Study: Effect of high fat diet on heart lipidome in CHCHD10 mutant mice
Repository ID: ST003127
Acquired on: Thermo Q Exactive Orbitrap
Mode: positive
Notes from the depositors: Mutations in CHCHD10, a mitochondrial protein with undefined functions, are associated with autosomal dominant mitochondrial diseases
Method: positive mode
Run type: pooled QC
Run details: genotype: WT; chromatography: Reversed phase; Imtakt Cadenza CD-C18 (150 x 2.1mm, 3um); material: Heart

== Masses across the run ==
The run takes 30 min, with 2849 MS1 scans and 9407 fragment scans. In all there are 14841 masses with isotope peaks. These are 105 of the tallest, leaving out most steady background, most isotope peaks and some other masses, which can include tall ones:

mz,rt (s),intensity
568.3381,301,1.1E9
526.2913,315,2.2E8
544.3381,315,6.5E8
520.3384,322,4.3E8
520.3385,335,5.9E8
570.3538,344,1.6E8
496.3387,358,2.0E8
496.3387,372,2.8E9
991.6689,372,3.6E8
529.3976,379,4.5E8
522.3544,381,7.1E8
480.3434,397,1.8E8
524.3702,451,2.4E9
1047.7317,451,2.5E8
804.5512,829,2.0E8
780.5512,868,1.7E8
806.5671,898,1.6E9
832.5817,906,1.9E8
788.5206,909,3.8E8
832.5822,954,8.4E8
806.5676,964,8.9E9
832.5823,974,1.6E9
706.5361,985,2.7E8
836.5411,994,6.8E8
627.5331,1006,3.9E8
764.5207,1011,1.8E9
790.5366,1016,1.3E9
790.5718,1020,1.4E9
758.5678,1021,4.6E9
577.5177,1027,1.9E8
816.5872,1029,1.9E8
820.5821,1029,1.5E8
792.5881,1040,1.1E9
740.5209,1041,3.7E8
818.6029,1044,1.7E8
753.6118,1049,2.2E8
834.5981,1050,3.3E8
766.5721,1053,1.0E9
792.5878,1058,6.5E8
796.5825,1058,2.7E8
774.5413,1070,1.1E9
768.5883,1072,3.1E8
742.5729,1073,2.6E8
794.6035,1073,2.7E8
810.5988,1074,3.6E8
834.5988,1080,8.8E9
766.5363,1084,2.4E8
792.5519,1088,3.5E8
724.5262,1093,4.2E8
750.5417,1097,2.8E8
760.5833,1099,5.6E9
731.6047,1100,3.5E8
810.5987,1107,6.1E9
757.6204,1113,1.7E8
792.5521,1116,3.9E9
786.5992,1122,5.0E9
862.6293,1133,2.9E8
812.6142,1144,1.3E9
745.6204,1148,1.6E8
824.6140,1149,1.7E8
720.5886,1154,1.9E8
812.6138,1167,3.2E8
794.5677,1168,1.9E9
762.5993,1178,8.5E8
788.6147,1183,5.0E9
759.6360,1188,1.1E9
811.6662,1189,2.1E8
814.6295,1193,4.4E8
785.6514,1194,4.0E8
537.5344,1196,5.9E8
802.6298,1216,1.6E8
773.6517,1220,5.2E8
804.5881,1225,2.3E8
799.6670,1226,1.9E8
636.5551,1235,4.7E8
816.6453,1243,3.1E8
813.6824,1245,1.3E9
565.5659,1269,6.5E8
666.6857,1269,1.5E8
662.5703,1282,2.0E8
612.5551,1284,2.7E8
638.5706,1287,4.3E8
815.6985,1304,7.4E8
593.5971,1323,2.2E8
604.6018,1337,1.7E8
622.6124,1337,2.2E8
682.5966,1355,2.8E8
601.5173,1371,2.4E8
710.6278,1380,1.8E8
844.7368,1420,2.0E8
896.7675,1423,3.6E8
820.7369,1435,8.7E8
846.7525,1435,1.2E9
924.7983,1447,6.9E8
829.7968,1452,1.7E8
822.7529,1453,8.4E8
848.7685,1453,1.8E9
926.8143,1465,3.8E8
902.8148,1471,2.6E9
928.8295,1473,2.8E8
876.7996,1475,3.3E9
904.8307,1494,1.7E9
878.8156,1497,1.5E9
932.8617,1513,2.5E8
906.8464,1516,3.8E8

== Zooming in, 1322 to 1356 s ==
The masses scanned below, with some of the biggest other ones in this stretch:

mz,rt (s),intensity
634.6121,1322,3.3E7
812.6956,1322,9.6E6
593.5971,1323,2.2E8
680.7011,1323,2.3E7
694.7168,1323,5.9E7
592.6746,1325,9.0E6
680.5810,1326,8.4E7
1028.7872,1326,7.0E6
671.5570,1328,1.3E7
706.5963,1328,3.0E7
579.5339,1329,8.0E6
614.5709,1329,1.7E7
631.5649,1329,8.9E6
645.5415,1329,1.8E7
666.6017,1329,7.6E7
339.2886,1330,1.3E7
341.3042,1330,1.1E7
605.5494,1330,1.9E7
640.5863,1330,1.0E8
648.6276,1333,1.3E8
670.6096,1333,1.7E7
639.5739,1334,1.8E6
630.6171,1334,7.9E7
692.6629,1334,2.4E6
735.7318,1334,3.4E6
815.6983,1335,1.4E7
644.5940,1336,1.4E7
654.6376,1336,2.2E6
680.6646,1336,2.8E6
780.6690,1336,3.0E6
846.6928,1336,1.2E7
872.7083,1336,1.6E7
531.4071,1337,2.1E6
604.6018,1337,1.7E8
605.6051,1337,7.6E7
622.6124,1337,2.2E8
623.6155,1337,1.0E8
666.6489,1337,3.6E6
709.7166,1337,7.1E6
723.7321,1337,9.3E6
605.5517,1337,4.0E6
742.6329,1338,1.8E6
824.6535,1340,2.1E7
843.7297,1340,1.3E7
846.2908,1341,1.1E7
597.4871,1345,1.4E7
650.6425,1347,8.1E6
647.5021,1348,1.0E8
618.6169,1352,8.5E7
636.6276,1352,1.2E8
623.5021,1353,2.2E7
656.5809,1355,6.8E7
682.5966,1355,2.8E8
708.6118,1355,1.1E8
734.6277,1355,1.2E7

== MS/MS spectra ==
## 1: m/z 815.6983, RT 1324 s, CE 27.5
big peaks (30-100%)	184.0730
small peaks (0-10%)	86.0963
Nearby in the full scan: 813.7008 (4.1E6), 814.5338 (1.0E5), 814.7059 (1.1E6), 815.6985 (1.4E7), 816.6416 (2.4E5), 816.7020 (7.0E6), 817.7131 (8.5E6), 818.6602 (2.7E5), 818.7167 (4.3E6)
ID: Lipid SM 42:1;O2 (C47H95N2O6P, [M+H]+); chains and positions are not fixed.

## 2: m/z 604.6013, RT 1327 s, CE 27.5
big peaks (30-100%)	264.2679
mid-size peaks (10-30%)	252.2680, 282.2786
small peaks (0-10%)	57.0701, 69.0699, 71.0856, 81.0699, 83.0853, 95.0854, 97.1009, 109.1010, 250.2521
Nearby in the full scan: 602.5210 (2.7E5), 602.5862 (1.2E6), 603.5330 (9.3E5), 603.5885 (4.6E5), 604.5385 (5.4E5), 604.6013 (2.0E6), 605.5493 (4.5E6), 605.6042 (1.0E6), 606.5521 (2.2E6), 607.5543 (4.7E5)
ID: Fragments are those of a ceramide. Mass fits Cer 18:1;O2/22:0, C40H79NO3, as [M+H-H2O]+. Double-bond positions are not determined.
Assigned peaks: 81.0699: C6H9+; 83.0853: C6H11+; 95.0854: C7H11+; 250.2521: C17H32N+; 252.2680: C17H34N+; 264.2679: C18H34N+; 282.2786: C18H36NO+

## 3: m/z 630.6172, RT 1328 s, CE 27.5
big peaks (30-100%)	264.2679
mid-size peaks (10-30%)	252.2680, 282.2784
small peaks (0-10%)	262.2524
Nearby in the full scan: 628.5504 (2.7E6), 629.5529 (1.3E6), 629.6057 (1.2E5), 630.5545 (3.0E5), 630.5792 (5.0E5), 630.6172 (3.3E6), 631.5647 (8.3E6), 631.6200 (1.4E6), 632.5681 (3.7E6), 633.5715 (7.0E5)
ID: Level 3: Cer 18:1;O2/24:1 | C42H81NO3 | [M+H-H2O]+. Double-bond positions are not determined.
Assigned peaks: 252.2680: C17H34N+; 262.2524: C18H32N+; 264.2679: C18H34N+; 282.2784: C18H36NO+

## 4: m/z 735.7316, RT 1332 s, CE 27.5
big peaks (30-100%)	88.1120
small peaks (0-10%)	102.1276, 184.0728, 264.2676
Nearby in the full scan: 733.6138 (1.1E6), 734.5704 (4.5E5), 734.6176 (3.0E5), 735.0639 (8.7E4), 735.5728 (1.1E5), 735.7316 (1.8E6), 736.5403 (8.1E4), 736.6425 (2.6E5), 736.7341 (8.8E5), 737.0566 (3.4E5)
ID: Tentative formulas, best first: C47H95N2O3+ 0.53. Top candidate: [M+H]+ of C47H94N2O3. Under C47H95N2O3+: assigned ions: 264.2676 C18H34N+, 102.1276 C6H16N+, 88.1120 C5H14N+. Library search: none.

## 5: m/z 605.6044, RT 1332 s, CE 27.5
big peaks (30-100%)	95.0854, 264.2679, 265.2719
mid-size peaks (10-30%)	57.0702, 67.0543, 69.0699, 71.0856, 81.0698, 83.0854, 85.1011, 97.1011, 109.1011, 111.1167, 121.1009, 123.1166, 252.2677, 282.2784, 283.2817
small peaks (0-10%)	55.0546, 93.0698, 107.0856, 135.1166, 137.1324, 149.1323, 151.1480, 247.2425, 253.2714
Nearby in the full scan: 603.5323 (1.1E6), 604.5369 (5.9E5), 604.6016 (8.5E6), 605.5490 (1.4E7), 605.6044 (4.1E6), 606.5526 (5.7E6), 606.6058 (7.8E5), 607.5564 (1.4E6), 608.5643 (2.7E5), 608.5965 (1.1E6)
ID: A weak lead: Cer 40:1;O2, C40H79NO3, [M+H-H2O]+. The selected precursor is its M+1 isotope peak. The spectrum may be mixed.

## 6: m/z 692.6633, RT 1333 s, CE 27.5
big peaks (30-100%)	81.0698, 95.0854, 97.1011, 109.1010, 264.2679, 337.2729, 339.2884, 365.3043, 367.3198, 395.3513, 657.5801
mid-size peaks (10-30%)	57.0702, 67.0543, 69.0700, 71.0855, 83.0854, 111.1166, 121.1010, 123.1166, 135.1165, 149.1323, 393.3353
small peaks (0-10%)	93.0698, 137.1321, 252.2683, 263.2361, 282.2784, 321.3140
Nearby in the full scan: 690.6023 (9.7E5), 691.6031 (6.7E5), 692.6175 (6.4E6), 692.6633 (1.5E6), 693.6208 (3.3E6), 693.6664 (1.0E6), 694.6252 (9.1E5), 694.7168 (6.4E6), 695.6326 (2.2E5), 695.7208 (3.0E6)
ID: Small ions: 149.1323 C11H17+, 137.1321 C10H17+, 135.1165 C10H15+, 123.1166 C9H15+, 121.1010 C9H13+, 111.1166 C8H15+, 109.1010 C8H13+, 97.1011 C7H13+, 95.0854 C7H11+, 93.0698 C7H9+, 83.0854 C6H11+, 81.0698 C6H9+, 71.0855 C5H11+, 69.0700 C5H9+, 67.0543 C5H7+, 57.0702 C4H9+. Tentative formulas, best first: C43H86N3O3+ 0.17. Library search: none. The spectrum may be mixed.

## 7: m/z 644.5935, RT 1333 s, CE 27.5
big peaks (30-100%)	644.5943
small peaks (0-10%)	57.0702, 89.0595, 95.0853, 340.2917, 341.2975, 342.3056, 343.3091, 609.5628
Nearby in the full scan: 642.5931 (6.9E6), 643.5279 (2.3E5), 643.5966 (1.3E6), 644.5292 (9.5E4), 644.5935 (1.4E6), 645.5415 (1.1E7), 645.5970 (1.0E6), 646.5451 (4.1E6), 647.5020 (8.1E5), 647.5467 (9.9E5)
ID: Ion formula C40H79NNaO3+; adduct and structure open. Another ion of the same compound would help confirm this.

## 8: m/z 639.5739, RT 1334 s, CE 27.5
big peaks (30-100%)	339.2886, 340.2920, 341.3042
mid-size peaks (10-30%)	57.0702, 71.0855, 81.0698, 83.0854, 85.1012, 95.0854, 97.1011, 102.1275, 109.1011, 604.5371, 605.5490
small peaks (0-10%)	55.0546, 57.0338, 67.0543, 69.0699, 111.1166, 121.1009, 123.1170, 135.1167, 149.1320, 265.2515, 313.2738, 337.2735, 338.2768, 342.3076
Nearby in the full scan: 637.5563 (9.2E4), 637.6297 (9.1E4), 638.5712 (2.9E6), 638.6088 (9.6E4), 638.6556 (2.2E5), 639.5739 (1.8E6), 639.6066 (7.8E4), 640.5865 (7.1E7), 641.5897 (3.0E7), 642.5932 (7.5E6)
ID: Ion formula probably C39H76NO5+.

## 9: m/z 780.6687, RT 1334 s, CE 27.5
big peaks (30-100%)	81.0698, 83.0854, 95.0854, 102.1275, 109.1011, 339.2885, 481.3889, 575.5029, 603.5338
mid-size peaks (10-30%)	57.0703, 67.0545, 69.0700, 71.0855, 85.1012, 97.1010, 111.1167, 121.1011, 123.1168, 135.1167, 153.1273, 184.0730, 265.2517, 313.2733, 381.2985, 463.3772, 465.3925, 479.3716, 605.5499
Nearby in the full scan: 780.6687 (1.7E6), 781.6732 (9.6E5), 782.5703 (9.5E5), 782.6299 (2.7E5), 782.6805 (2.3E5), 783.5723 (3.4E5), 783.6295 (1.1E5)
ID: Small ions: 153.1273 C10H17O+, 135.1167 C10H15+, 123.1168 C9H15+, 121.1011 C9H13+, 111.1167 C8H15+, 109.1011 C8H13+, 102.1275 C6H16N+, 97.1010 C7H13+, 95.0854 C7H11+, 85.1012 C6H13+, 83.0854 C6H11+, 81.0698 C6H9+, 71.0855 C5H11+, 69.0700 C5H9+, 67.0545 C5H7+, 57.0703 C4H9+. No confident formula. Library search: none.

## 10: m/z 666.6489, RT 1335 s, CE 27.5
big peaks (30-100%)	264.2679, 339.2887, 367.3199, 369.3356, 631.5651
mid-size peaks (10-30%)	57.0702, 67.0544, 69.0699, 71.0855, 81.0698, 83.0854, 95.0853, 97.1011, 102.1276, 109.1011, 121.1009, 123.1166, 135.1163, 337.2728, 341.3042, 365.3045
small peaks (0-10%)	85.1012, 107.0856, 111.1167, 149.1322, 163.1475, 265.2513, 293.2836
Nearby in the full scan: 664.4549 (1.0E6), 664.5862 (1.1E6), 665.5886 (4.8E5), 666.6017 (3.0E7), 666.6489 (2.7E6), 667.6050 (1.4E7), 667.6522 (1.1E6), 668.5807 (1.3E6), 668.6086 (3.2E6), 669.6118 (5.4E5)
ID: Small ions: 163.1475 C12H19+, 149.1322 C11H17+, 135.1163 C10H15+, 123.1166 C9H15+, 121.1009 C9H13+, 111.1167 C8H15+, 109.1011 C8H13+, 107.0856 C8H11+, 102.1276 C6H16N+, 97.1011 C7H13+, 95.0853 C7H11+, 85.1012 C6H13+, 83.0854 C6H11+, 81.0698 C6H9+, 71.0855 C5H11+, 69.0699 C5H9+, 67.0544 C5H7+, 57.0702 C4H9+. No confident formula. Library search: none. The spectrum may be mixed.

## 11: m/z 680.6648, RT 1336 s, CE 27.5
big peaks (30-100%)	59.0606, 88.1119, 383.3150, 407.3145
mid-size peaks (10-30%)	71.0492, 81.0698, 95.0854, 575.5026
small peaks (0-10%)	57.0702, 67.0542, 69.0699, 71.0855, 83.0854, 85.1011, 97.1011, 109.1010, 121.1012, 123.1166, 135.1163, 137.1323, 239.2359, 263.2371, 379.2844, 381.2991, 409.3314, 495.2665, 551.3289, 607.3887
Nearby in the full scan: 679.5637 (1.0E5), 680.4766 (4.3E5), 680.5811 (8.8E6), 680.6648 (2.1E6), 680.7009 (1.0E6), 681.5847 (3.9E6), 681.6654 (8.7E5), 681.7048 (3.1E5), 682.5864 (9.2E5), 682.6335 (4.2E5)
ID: Small ions: 123.1166 C9H15+, 109.1010 C8H13+, 95.0854 C7H11+, 88.1119 C5H14N+, 83.0854 C6H11+, 81.0698 C6H9+, 71.0855 C5H11+, 71.0492 C4H7O+, 67.0542 C5H7+, 59.0606 C2H7N2+, 57.0702 C4H9+. No confident formula. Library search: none. The spectrum may be mixed.

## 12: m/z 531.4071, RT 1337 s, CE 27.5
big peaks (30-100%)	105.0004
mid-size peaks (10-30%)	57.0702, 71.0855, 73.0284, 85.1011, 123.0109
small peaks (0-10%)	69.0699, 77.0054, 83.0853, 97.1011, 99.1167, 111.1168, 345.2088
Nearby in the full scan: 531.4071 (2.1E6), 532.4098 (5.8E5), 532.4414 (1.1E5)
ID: [M+H]+ of C30H58O5S; probably CCCCCCCCCCCCOC(=O)CCSCCC(=O)OCCCCCCC(O)CCCCC or a near isomer. Likely class: Carboxylic acids and derivatives.
Assigned peaks: 57.0702: C4H9+; 69.0699: C5H9+; 71.0855: C5H11+; 73.0284: C3H5O2+; 83.0853: C6H11+; 85.1011: C6H13+; 97.1011: C7H13+; 99.1167: C7H15+; 105.0004: C3H5O2S+; 111.1168: C8H15+; 123.0109: C3H7O3S+

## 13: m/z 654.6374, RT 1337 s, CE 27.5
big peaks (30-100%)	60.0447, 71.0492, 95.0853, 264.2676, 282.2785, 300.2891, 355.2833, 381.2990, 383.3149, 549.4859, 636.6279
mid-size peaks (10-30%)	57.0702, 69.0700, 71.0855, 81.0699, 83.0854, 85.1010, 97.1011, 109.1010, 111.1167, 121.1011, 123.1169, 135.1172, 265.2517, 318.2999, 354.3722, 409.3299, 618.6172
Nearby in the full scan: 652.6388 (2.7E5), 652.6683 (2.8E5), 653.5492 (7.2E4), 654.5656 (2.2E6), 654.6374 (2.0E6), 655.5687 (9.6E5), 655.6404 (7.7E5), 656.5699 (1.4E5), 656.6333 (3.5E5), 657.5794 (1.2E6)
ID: Probably Cer 41:0;O3, C41H83NO4, as [M+H]+. The spectrum may be mixed.
Assigned peaks: 57.0702: C4H9+; 60.0447: C2H6NO+; 69.0700: C5H9+; 71.0492: C4H7O+; 71.0855: C5H11+; 81.0699: C6H9+; 83.0854: C6H11+; 85.1010: C6H13+; 95.0853: C7H11+; 97.1011: C7H13+; 109.1010: C8H13+; 111.1167: C8H15+; 121.1011: C9H13+; 123.1169: C9H15+; 135.1172: C10H15+; 264.2676: C18H34N+; 265.2517: C18H33O+; 282.2785: C18H36NO+; 300.2891: C18H38NO2+; 318.2999: C18H40NO3+; 354.3722: C23H48NO+; 355.2833: C21H39O4+; 618.6172: C41H80NO2+ (loss of 2 H2O); 636.6279: C41H82NO3+ (loss of H2O)

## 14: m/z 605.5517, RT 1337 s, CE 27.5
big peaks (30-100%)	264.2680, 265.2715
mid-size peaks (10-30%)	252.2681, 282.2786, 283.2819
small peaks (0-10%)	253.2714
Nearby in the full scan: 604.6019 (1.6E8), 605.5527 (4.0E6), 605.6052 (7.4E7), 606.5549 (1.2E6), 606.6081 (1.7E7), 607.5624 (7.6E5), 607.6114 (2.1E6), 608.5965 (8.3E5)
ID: Ion formula probably C39H73O4+. A better scan would help confirm this. Some main peaks are unassigned, so the spectrum may be mixed. The spectrum may be mixed.

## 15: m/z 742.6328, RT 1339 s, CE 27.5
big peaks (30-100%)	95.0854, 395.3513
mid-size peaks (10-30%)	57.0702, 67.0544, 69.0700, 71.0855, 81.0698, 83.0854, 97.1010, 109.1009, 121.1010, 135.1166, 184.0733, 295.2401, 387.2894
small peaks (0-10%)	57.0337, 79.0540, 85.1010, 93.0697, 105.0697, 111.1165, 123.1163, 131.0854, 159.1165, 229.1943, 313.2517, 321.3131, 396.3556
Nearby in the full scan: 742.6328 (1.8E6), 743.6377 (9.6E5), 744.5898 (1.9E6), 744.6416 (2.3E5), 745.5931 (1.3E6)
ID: C47H84NO5+; most likely C47H80O5 as [M+NH4]+. No structure assigned. Likely class: Glycerolipids.
Assigned peaks: 57.0337: C3H5O+; 57.0702: C4H9+; 67.0544: C5H7+; 69.0700: C5H9+; 71.0855: C5H11+; 79.0540: C6H7+; 81.0698: C6H9+; 83.0854: C6H11+; 85.1010: C6H13+; 93.0697: C7H9+; 95.0854: C7H11+; 97.1010: C7H13+; 105.0697: C8H9+; 109.1009: C8H13+; 111.1165: C8H15+; 121.1010: C9H13+; 123.1163: C9H15+; 131.0854: C10H11+; 135.1166: C10H15+; 159.1165: C12H15+; 229.1943: C17H25+; 313.2517: C22H33O+; 387.2894: C25H39O3+; 395.3513: C25H47O3+

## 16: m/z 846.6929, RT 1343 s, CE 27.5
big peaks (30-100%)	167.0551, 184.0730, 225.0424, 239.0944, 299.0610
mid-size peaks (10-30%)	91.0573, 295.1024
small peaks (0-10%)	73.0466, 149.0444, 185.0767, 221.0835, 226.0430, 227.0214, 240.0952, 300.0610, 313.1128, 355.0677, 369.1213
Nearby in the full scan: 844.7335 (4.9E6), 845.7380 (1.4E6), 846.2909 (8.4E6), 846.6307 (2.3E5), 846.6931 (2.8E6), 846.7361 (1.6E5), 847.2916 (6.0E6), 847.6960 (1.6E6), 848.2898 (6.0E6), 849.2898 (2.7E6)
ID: Probably PC 40:0, C48H96NO8P, as [M+H]+. The spectrum may be mixed.

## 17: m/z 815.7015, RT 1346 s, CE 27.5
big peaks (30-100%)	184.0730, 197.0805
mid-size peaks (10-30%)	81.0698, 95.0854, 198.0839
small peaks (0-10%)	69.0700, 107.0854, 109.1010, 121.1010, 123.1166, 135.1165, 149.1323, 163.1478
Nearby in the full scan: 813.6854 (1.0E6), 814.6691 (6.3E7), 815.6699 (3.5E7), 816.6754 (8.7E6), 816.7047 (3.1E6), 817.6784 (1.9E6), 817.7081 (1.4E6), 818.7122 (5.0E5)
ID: Ion formula probably C47H96N2O6P+.

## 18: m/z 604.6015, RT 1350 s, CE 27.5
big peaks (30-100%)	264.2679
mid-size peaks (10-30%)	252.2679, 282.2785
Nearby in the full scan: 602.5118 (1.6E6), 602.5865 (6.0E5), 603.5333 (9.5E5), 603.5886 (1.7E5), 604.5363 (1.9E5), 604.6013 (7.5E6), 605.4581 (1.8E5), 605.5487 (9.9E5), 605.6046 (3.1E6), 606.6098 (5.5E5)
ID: The fragments point to ceramide: Cer 18:1;O2/22:0, C40H79NO3, [M+H-H2O]+. Double-bond positions are not determined.
Assigned peaks: 252.2679: C17H34N+; 264.2679: C18H34N+; 282.2785: C18H36NO+

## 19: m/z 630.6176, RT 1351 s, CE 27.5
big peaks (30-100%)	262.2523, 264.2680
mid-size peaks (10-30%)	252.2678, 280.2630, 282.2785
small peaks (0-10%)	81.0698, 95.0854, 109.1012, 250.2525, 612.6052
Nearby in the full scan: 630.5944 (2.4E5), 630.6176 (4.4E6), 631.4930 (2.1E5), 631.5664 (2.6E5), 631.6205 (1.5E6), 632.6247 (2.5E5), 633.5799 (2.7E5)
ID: [M+H-H2O]+ of Cer 42:2;O2, C42H81NO3 (rule-based lipid annotation).
Assigned peaks: 81.0698: C6H9+; 95.0854: C7H11+; 250.2525: C17H32N+; 252.2678: C17H34N+; 262.2523: C18H32N+; 264.2680: C18H34N+; 280.2630: C18H34NO+; 282.2785: C18H36NO+

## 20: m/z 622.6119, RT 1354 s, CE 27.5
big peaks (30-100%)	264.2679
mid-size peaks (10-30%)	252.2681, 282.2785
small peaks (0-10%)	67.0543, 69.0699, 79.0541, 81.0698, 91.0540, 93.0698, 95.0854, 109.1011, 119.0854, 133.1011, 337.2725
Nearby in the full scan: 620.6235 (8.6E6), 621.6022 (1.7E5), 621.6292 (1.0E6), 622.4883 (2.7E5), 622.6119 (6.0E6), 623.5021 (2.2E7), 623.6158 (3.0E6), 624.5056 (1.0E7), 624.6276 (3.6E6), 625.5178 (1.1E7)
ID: Lipid: Cer 18:1;O2/22:0 (C40H79NO3, [M+H]+). Double-bond positions are not determined.
Assigned peaks: 67.0543: C5H7+; 81.0698: C6H9+; 95.0854: C7H11+; 252.2681: C17H34N+; 264.2679: C18H34N+; 282.2785: C18H36NO+; 337.2725: C21H37O3+

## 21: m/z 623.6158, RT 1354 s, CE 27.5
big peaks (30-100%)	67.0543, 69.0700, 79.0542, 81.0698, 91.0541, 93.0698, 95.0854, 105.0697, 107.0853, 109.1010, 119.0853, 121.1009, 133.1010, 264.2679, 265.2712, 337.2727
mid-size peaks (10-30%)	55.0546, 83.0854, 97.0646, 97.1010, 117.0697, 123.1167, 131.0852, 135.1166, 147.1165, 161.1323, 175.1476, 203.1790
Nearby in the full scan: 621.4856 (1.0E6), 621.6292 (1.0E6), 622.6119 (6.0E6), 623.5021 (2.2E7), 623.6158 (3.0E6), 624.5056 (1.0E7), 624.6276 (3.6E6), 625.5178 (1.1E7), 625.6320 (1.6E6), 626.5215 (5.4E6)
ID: Lipid Cer 40:1;O2 (C40H79NO3, [M+H]+); chains and positions are not fixed. The selected precursor is its M+1 isotope peak. The spectrum may be mixed.

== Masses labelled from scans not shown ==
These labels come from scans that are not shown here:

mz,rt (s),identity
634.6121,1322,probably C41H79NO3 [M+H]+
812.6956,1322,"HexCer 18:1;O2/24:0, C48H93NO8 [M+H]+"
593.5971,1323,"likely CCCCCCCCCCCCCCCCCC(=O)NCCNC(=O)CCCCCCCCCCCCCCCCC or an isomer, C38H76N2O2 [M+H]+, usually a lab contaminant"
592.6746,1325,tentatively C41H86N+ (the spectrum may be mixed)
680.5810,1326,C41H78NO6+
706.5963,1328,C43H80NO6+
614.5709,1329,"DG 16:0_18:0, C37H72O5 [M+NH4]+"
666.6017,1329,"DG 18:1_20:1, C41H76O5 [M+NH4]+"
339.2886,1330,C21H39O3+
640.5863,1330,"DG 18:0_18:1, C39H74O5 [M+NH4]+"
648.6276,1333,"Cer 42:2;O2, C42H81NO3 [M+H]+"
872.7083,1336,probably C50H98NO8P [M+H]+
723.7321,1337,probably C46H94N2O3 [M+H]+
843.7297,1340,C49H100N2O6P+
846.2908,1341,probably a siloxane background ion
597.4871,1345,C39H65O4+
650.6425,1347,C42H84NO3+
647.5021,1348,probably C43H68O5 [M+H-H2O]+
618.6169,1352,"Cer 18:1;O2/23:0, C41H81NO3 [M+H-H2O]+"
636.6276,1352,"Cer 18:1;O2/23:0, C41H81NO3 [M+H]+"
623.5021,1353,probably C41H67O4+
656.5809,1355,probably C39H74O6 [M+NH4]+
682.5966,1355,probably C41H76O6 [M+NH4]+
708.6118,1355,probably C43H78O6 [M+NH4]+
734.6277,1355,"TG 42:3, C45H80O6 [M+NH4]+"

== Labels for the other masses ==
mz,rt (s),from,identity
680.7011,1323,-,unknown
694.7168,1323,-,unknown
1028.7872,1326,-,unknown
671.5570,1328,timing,probably [M+Na]+ of the molecule that gives 666.6017 (DG 18:1_20:1)
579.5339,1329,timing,probably [M+H-H2O]+ of the molecule that gives 614.5709 (DG 16:0_18:0)
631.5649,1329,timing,probably [M+H-H2O]+ of the molecule that gives 666.6017 (DG 18:1_20:1)
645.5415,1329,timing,probably [M+Na]+ of the molecule that gives 640.5863 (DG 18:0_18:1)
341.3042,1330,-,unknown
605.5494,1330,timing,probably [M+H-H2O]+ of the molecule that gives 640.5863 (DG 18:0_18:1)
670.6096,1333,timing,probably [M+Na]+ of the molecule that gives 648.6276 (Cer 42:2;O2)
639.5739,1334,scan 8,perhaps an isotope peak of C39H76NO5+
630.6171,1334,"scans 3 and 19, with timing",probably [M+H-H2O]+ of the molecule that gives 648.6276 (Cer 42:2;O2)
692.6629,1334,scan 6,unknown
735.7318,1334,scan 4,unknown
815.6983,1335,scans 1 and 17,"SM 42:1;O2, C47H95N2O6P [M+H]+"
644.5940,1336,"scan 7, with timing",probably [M+Na]+ of the molecule that gives 622.6124 (Cer 18:1;O2/22:0)
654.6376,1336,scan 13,"likely Cer 41:0;O3, C41H83NO4 [M+H]+ (the spectrum may be mixed)"
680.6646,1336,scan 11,unknown
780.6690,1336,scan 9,unknown
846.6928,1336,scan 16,"likely PC 40:0, C48H96NO8P [M+H]+ (the spectrum may be mixed)"
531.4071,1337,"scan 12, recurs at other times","likely CCCCCCCCCCCCOC(=O)CCSCCC(=O)OCCCCCCC(O)CCCCC or an isomer, C30H58O5S [M+H]+, usually a lab contaminant (perhaps background, or a peak's tail)"
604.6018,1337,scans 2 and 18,"Cer 18:1;O2/22:0, C40H79NO3 [M+H-H2O]+"
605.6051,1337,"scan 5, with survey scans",probably an isotope peak of 604.6018
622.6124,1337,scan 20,"Cer 18:1;O2/22:0, C40H79NO3 [M+H]+"
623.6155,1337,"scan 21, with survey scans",probably an isotope peak of 622.6124
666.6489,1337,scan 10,unknown
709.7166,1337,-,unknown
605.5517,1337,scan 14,tentatively C39H73O4+ (the spectrum may be mixed)
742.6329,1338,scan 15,probably C47H80O5 [M+NH4]+
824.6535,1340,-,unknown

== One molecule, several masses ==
- At 1329 s, 3 masses probably come from one molecule, DG 18:1_20:1 (C41H76O5): 666.6017 [M+NH4]+, 671.5570 [M+Na]+ and 631.5649 [M+H-H2O]+.
- At 1329 s, 2 masses probably come from one molecule, DG 16:0_18:0 (C37H72O5): 614.5709 [M+NH4]+ and 579.5339 [M+H-H2O]+.
- At 1330 s, 3 masses probably come from one molecule, DG 18:0_18:1 (C39H74O5): 640.5863 [M+NH4]+, 645.5415 [M+Na]+ and 605.5494 [M+H-H2O]+.
- At 1333 s, 3 masses probably come from one molecule, Cer 42:2;O2 (C42H81NO3): 648.6276 [M+H]+, 670.6096 [M+Na]+ and 630.6171 [M+H-H2O]+.
- At 1337 s, 2 masses probably come from one molecule, Cer 18:1;O2/22:0 (C40H79NO3): 622.6124 [M+H]+ and 644.5940 [M+Na]+.